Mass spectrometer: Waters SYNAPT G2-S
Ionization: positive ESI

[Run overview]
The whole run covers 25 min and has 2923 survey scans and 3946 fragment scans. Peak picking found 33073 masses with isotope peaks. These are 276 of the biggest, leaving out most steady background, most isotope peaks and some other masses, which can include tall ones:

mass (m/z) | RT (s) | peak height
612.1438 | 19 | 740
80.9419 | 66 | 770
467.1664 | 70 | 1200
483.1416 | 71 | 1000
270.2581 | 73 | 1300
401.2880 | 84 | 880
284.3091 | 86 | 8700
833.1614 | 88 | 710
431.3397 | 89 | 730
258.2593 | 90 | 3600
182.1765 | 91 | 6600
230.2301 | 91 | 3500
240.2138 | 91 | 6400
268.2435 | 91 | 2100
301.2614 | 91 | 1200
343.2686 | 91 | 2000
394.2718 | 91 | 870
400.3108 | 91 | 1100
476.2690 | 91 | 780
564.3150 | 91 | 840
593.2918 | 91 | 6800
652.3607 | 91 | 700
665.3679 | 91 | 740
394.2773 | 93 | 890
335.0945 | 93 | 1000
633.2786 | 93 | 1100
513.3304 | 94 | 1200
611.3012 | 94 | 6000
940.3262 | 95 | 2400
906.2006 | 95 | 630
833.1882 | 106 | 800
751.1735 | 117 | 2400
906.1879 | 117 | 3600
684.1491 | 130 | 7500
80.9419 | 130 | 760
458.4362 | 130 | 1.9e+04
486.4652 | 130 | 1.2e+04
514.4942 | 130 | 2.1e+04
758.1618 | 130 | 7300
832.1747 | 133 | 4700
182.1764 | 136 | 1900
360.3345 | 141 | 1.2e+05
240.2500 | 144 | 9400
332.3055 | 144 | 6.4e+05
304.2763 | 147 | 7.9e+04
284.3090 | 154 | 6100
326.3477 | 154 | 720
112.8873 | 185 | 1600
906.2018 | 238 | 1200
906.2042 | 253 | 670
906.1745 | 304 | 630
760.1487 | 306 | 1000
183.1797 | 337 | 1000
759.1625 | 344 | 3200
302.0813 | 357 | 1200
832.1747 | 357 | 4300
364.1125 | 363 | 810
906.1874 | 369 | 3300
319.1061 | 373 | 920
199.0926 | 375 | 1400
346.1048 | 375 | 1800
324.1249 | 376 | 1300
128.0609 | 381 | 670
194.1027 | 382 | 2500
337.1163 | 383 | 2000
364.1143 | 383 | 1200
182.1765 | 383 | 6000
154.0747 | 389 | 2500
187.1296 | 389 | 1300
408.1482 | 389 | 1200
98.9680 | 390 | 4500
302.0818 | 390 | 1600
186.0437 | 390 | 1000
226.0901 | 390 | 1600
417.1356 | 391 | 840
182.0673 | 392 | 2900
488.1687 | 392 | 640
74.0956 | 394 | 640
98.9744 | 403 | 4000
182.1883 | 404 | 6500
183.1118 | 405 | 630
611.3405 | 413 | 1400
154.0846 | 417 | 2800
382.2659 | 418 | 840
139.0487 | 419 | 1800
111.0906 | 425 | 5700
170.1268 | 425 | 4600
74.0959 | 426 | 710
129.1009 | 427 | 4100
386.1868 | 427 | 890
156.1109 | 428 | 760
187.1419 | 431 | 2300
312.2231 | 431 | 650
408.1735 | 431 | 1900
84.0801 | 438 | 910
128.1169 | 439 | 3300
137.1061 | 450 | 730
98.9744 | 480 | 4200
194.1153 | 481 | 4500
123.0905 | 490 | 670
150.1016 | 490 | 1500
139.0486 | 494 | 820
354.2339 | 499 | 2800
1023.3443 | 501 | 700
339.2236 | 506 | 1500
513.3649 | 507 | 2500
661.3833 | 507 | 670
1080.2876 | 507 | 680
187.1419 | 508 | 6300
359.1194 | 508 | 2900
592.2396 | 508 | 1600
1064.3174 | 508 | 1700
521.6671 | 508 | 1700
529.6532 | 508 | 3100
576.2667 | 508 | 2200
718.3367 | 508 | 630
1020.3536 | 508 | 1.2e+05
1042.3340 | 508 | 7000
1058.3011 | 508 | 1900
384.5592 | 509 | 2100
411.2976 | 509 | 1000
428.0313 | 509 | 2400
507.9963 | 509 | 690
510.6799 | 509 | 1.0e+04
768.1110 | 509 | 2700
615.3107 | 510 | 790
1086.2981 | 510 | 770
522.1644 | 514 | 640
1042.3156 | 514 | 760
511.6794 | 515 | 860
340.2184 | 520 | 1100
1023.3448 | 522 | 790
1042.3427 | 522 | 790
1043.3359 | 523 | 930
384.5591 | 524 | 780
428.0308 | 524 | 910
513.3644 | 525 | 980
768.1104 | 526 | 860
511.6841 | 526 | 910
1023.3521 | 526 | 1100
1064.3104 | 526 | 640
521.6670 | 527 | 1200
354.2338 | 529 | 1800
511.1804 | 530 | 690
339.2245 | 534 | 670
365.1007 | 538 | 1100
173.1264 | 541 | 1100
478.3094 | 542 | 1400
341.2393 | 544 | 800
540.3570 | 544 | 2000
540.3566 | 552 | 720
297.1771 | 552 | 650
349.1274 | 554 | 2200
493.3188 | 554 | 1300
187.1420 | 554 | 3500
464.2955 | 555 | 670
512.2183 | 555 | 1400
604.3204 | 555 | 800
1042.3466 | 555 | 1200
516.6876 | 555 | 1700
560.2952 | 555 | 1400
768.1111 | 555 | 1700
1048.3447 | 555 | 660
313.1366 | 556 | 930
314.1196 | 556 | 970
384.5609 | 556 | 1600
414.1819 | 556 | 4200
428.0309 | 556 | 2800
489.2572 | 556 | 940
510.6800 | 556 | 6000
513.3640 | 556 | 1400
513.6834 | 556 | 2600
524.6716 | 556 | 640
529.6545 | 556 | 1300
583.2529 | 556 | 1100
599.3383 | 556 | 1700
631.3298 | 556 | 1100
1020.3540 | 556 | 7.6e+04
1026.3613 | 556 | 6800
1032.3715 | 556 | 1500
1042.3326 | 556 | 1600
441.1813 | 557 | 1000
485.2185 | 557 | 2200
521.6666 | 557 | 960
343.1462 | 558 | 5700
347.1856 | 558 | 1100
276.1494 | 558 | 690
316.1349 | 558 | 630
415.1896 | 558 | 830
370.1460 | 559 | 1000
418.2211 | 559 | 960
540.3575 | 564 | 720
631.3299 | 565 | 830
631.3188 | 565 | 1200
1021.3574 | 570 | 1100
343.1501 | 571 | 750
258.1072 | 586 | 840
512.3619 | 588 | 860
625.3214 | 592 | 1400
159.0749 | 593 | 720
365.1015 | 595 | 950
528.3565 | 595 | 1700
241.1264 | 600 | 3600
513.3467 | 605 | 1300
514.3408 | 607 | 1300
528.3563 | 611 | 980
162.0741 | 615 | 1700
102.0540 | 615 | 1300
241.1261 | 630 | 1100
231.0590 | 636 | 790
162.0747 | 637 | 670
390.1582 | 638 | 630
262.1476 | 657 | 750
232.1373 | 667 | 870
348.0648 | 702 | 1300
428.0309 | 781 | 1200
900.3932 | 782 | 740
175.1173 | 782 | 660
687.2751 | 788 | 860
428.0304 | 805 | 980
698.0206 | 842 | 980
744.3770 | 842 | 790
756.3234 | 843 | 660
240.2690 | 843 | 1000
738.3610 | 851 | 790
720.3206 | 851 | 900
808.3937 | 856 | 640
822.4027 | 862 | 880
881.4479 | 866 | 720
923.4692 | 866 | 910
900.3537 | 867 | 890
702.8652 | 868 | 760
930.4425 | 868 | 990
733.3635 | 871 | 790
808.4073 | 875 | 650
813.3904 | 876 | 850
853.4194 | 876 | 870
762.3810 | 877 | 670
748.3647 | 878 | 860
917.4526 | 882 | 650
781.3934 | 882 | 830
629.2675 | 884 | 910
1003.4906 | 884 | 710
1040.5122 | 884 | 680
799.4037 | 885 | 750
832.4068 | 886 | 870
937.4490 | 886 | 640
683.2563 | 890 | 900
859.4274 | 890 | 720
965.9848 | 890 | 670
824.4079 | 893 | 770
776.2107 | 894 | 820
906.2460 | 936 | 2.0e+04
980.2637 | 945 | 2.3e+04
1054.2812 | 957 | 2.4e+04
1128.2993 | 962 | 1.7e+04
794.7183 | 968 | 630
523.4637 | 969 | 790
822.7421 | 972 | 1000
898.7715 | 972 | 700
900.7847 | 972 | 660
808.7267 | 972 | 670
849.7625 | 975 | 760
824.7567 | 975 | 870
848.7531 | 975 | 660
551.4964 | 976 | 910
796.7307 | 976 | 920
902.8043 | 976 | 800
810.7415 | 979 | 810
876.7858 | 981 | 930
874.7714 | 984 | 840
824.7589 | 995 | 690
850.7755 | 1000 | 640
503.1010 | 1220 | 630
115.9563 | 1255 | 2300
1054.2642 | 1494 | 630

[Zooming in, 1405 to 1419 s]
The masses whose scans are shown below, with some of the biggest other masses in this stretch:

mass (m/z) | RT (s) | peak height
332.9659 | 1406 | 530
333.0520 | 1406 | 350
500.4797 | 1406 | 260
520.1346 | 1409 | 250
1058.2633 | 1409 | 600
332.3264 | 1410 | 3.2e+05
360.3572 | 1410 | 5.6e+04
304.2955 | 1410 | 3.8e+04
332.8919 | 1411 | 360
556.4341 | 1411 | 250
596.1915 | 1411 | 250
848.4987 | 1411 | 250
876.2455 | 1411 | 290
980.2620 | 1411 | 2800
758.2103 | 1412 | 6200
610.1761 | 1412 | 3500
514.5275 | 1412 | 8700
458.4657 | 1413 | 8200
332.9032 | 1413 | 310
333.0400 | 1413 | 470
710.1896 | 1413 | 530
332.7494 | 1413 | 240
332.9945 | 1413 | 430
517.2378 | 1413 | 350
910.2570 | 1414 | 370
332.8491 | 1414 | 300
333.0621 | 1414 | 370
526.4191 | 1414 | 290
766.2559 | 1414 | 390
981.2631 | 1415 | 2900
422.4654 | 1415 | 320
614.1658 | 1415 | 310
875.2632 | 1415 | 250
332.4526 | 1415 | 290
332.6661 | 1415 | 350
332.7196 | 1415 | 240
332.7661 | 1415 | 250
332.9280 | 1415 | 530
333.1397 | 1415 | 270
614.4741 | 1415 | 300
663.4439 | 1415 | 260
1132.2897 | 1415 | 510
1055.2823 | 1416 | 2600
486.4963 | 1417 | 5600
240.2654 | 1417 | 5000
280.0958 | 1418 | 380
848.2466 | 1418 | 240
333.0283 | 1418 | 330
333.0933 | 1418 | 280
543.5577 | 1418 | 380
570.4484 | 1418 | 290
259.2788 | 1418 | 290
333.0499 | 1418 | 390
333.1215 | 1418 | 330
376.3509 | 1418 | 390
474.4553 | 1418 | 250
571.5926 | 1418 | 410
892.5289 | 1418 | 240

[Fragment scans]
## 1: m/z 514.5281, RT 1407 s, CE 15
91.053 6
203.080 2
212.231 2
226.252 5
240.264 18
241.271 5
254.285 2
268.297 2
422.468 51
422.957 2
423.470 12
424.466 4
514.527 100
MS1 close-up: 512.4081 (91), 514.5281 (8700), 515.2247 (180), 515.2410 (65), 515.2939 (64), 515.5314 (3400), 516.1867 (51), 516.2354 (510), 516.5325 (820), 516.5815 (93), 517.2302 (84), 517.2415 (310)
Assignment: C36H68N+; most likely C36H68N as [M]+. No structure assigned. (p = 0.83). Likely class: Benzene and substituted derivatives. A better scan would help confirm this.
Candidates for C36H68N [M]+, with the chance of each: benzyl-methyl-di(tetradecyl)azanium, CCCCCCCCCCCCCC[N+](C)(CCCCCCCCCCCCCC)Cc1ccccc1: 0.30; CCCCCCCCCCCCCCC[N+](C)(CCCCCCCCCCCCC)Cc1ccccc1 (in silico): 0.04; not listed: 0.66
Annotated peaks: 91.053: C7H7+; 226.252: C15H32N+; 422.468: C29H60N+ loss of C7H8; 514.527: C36H68N+ (precursor)

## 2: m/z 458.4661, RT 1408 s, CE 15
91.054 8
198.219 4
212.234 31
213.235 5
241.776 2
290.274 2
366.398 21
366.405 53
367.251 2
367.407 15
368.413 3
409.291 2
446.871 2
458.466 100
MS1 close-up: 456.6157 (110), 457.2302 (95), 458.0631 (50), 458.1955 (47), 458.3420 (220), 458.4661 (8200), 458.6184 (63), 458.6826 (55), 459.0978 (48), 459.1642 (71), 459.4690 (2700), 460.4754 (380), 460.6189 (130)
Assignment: Best ion formula, uncertain: C32H60N+. A better scan would help confirm this.

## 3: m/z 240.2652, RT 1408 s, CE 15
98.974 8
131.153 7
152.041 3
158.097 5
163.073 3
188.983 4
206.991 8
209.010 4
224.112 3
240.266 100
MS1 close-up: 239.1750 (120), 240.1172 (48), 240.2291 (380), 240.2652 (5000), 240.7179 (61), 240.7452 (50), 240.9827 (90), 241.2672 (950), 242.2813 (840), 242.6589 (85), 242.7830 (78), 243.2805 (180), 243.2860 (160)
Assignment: Composition C16H34N+; not identified further. May be an in-source fragment.

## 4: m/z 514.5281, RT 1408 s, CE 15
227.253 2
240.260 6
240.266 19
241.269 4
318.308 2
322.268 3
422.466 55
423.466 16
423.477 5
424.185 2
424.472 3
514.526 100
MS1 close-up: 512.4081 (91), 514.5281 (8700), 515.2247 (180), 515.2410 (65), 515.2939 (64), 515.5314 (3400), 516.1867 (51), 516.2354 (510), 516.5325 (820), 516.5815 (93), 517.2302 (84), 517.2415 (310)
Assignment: C36H68N+; most likely C36H68N as [M]+. No structure assigned. (p = 0.86). Likely class: Benzene and substituted derivatives. A better scan would help confirm this.
Candidates for C36H68N [M]+, with the chance of each: benzyl-methyl-di(tetradecyl)azanium, CCCCCCCCCCCCCC[N+](C)(CCCCCCCCCCCCCC)Cc1ccccc1: 0.30; CCCCCCCCCCCCCCC[N+](C)(CCCCCCCCCCCCC)Cc1ccccc1 (in silico): 0.04; not listed: 0.66
Annotated peaks: 240.266: C16H34N+; 422.466: C29H60N+ loss of C7H8; 514.526: C36H68N+ (precursor)

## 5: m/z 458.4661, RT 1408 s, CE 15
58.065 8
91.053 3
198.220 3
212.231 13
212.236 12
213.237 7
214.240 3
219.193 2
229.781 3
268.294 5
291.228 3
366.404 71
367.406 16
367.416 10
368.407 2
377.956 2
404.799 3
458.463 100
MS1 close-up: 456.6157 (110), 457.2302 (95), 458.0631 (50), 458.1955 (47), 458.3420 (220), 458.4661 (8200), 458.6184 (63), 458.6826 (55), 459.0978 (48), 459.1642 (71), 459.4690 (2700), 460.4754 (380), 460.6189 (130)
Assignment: Candidate ion formulas, none certain: C32H60N+ 0.16. Small ions: 58.065 C3H8N+.

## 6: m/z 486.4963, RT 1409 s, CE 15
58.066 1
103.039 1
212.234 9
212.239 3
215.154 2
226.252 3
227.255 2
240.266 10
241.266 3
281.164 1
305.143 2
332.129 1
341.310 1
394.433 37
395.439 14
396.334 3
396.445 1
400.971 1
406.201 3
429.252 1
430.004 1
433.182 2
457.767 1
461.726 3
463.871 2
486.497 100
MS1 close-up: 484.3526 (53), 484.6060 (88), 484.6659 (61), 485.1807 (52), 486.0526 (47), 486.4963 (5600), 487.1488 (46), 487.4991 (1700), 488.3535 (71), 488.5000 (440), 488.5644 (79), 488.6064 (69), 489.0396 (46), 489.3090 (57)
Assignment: Best ion formula, uncertain: C34H64N+. A better scan would help confirm this.

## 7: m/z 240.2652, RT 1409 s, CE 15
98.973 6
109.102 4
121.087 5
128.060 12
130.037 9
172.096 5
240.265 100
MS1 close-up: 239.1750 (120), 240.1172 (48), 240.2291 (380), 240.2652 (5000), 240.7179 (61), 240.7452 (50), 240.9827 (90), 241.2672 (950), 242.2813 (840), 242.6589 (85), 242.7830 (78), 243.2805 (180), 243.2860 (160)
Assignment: Composition C16H34N+; not identified further. May be an in-source fragment.

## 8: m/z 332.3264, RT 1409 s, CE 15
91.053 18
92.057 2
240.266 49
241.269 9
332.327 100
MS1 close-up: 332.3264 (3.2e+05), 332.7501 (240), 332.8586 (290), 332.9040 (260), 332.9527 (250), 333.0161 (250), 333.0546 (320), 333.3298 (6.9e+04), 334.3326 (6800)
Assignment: [M]+ of C23H42N; probably Benzyl-dimethyl-tetradecylammonium, CCCCCCCCCCCCCC[N+](C)(C)Cc1ccccc1 or a near isomer. (p = 0.89). Likely class: Benzene and substituted derivatives. A better scan would help confirm this.
Annotated peaks: 91.053: C7H7+; 240.266: C16H34N+ loss of C7H8; 332.327: C23H42N+ (precursor)

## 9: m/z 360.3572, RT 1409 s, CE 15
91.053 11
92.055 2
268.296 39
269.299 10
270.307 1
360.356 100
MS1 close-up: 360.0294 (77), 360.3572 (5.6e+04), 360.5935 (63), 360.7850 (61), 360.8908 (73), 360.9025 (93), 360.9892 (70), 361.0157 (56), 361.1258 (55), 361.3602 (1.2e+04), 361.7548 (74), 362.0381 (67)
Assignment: [M]+ of C25H46N; probably Cetalkonium, CCCCCCCCCCCCCCCC[N+](C)(C)Cc1ccccc1 or a near isomer. (p = 0.80). Likely class: Benzene and substituted derivatives.
Annotated peaks: 91.053: C7H7+; 268.296: C18H38N+ loss of C7H8

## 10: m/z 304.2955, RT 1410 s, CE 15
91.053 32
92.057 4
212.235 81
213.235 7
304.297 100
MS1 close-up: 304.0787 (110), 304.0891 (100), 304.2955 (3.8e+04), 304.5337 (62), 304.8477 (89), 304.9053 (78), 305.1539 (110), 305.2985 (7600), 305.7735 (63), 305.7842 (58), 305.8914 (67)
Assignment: [M]+ of C21H38N; probably Benzododecinium, CCCCCCCCCCCC[N+](C)(C)Cc1ccccc1 or a near isomer. (p = 0.88). Likely class: Benzene and substituted derivatives. A better scan would help confirm this.
Annotated peaks: 91.053: C7H7+; 212.235: C14H30N+ loss of C7H8; 304.297: C21H38N+ (precursor)

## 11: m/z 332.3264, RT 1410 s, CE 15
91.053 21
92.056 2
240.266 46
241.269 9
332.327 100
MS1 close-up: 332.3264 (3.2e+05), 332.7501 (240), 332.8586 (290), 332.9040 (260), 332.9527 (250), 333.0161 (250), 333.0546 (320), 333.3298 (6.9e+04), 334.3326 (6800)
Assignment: [M]+ of C23H42N; probably Benzyl-dimethyl-tetradecylammonium, CCCCCCCCCCCCCC[N+](C)(C)Cc1ccccc1 or a near isomer. (p = 0.89). Likely class: Benzene and substituted derivatives. A better scan would help confirm this.
Annotated peaks: 91.053: C7H7+; 240.266: C16H34N+ loss of C7H8; 332.327: C23H42N+ (precursor)

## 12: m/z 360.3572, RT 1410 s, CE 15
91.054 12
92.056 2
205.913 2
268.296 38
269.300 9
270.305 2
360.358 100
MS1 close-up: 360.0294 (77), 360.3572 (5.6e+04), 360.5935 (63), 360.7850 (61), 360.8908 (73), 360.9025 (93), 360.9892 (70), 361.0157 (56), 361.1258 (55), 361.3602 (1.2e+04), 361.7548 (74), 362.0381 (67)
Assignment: [M]+ of C25H46N; probably Cetalkonium, CCCCCCCCCCCCCCCC[N+](C)(C)Cc1ccccc1 or a near isomer. (p = 0.79). Likely class: Benzene and substituted derivatives.
Annotated peaks: 91.054: C7H7+; 268.296: C18H38N+ loss of C7H8; 360.358: C25H46N+ (precursor)

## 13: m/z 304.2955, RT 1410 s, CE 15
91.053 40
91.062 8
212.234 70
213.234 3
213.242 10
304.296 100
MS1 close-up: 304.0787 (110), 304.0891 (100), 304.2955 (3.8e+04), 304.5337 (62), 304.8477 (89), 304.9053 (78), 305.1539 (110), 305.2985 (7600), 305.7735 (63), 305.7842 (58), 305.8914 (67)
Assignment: [M]+ of C21H38N; probably Benzododecinium, CCCCCCCCCCCC[N+](C)(C)Cc1ccccc1 or a near isomer. (p = 0.87). Likely class: Benzene and substituted derivatives. A better scan would help confirm this.
Annotated peaks: 91.053: C7H7+; 212.234: C14H30N+ loss of C7H8; 304.296: C21H38N+ (precursor)

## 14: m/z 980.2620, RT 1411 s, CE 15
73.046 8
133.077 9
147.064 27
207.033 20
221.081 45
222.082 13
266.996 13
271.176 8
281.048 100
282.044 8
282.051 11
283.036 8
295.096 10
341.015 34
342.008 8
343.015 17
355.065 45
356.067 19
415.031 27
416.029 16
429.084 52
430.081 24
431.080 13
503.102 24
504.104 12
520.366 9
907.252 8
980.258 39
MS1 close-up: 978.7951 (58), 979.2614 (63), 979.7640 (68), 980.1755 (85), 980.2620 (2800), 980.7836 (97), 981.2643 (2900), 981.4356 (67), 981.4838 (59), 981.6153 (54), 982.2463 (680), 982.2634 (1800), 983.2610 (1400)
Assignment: Reads as siloxane background ion. A better scan would help confirm this. (p = 0.86)

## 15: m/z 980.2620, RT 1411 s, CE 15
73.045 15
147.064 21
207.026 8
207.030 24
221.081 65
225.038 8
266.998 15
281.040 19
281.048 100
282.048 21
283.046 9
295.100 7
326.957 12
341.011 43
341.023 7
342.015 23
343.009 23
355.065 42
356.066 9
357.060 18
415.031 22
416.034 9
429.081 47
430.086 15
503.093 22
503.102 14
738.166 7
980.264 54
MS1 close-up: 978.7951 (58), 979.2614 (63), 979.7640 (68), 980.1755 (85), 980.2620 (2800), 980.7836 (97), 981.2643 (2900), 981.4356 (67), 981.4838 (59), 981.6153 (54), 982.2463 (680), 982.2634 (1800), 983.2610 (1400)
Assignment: Reads as siloxane background ion. A better scan would help confirm this. (p = 0.87)

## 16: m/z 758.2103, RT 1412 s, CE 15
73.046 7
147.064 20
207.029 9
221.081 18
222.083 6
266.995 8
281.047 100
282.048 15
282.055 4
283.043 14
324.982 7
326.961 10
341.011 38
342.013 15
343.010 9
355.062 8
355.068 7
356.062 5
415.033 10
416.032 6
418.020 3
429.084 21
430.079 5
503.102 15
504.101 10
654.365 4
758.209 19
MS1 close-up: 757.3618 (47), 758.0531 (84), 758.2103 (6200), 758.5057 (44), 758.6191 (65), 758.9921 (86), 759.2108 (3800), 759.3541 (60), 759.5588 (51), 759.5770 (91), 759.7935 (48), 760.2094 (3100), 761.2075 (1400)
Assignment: Reads as siloxane background ion. A better scan would help confirm this. (p = 0.93)

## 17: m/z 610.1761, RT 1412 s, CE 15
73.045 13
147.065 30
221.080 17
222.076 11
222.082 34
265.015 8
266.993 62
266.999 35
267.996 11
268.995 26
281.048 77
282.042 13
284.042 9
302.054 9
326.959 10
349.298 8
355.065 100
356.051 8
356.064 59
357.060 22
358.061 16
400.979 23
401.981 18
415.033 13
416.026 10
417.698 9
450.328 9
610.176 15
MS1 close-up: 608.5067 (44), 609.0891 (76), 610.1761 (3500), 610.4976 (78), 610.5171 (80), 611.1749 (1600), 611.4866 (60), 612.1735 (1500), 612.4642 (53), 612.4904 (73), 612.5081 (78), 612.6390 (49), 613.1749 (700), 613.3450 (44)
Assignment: Reads as siloxane background ion. (p = 0.95)

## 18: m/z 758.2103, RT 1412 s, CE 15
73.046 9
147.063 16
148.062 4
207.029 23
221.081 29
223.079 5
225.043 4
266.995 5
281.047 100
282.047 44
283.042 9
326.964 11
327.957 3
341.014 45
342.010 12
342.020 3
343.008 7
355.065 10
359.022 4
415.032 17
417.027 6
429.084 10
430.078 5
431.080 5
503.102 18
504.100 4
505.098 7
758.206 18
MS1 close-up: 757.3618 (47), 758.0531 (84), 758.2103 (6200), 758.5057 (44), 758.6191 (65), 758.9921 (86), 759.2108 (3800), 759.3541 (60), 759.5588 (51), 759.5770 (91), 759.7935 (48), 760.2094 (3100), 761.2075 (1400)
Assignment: Reads as siloxane background ion. (p = 0.95)

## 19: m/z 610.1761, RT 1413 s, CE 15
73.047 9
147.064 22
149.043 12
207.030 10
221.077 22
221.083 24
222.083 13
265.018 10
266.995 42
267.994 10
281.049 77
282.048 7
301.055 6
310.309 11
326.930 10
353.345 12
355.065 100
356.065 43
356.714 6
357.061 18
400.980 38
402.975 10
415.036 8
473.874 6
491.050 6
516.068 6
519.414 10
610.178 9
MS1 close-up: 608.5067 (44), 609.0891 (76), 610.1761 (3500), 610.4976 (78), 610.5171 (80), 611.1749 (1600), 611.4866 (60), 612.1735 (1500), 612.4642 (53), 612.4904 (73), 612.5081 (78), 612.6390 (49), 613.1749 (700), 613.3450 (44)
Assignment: Reads as siloxane background ion. A better scan would help confirm this. (p = 0.93)

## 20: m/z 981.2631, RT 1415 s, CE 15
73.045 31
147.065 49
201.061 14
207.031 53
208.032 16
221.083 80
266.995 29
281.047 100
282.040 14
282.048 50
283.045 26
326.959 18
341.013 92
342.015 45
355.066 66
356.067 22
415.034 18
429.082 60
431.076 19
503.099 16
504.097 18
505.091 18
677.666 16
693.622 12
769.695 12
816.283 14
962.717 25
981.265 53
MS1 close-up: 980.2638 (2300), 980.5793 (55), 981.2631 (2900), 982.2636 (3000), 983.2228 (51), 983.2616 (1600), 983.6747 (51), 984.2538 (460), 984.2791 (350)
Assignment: Reads as siloxane background ion. A better scan would help confirm this. (p = 0.88)

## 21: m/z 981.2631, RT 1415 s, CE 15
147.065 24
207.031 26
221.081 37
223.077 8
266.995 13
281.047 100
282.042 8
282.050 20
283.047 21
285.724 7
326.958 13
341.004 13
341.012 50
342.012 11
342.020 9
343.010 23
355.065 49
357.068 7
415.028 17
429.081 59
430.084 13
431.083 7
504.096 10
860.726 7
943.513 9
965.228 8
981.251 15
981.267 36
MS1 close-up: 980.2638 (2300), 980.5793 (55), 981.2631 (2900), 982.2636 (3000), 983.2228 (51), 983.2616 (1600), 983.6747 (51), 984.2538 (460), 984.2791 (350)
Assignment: Reads as siloxane background ion. A better scan would help confirm this. (p = 0.88)

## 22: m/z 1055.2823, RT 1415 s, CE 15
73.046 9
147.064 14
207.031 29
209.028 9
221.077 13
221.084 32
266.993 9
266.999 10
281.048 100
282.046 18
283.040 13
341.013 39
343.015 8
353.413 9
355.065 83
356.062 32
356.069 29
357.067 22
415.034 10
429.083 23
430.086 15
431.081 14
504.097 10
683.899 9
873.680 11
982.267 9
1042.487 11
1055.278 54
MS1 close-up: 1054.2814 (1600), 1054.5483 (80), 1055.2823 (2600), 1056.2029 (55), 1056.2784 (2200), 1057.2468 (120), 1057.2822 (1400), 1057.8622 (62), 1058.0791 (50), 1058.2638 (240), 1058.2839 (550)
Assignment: Reads as siloxane background ion. A better scan would help confirm this. (p = 0.93)

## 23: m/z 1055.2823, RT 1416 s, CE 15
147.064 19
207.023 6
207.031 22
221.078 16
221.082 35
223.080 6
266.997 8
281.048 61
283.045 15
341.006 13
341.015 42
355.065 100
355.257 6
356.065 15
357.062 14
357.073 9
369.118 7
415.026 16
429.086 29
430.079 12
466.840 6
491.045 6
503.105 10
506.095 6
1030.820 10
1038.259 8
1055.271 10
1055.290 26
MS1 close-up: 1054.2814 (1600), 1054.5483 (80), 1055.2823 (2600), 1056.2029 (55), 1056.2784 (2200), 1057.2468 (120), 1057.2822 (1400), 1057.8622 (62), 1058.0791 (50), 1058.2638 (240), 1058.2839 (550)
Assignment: Reads as siloxane background ion. A better scan would help confirm this. (p = 0.93)

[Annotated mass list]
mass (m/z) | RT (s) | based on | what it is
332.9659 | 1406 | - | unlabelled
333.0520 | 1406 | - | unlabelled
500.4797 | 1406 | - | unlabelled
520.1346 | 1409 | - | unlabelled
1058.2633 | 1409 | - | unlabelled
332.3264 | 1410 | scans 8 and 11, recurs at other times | likely Benzyl-dimethyl-tetradecylammonium or an isomer, C23H42N [M]+, usually a lab contaminant (perhaps background, or a peak's tail)
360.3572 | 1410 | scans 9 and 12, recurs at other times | likely Cetalkonium or an isomer, C25H46N [M]+, usually a lab contaminant (perhaps background, or a peak's tail)
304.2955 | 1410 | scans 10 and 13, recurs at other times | likely Benzododecinium or an isomer, C21H38N [M]+, usually a lab contaminant (perhaps background, or a peak's tail)
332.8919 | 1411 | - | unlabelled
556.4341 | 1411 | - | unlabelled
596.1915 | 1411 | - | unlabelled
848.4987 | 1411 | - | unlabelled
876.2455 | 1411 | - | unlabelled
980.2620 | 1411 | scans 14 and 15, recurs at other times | probably a siloxane background ion (perhaps background, or a peak's tail)
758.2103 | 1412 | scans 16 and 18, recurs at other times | probably a siloxane background ion (perhaps background, or a peak's tail)
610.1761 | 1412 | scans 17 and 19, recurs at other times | probably a siloxane background ion (perhaps background, or a peak's tail)
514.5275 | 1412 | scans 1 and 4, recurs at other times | probably C36H68N [M]+ (perhaps background, or a peak's tail)
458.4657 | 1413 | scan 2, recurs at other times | tentatively C32H60N+ (perhaps background, or a peak's tail)
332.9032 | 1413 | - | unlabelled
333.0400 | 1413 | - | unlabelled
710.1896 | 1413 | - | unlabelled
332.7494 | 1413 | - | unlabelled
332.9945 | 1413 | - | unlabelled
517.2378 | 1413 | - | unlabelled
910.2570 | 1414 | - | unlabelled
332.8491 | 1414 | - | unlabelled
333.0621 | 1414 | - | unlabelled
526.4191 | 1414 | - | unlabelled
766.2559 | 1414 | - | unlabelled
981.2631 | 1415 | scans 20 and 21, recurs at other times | probably a siloxane background ion (perhaps background, or a peak's tail)
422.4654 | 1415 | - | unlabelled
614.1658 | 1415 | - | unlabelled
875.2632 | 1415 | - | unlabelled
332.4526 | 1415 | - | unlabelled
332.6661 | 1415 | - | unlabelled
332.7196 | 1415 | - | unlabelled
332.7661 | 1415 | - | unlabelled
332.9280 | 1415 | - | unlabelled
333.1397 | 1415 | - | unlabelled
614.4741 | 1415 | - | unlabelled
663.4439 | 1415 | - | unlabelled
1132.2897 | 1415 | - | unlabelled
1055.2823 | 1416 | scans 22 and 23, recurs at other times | probably a siloxane background ion (perhaps background, or a peak's tail)
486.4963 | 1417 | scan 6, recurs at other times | tentatively C34H64N+ (perhaps background, or a peak's tail)
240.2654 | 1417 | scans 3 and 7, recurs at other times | probably C16H34N+ (perhaps background, or a peak's tail)
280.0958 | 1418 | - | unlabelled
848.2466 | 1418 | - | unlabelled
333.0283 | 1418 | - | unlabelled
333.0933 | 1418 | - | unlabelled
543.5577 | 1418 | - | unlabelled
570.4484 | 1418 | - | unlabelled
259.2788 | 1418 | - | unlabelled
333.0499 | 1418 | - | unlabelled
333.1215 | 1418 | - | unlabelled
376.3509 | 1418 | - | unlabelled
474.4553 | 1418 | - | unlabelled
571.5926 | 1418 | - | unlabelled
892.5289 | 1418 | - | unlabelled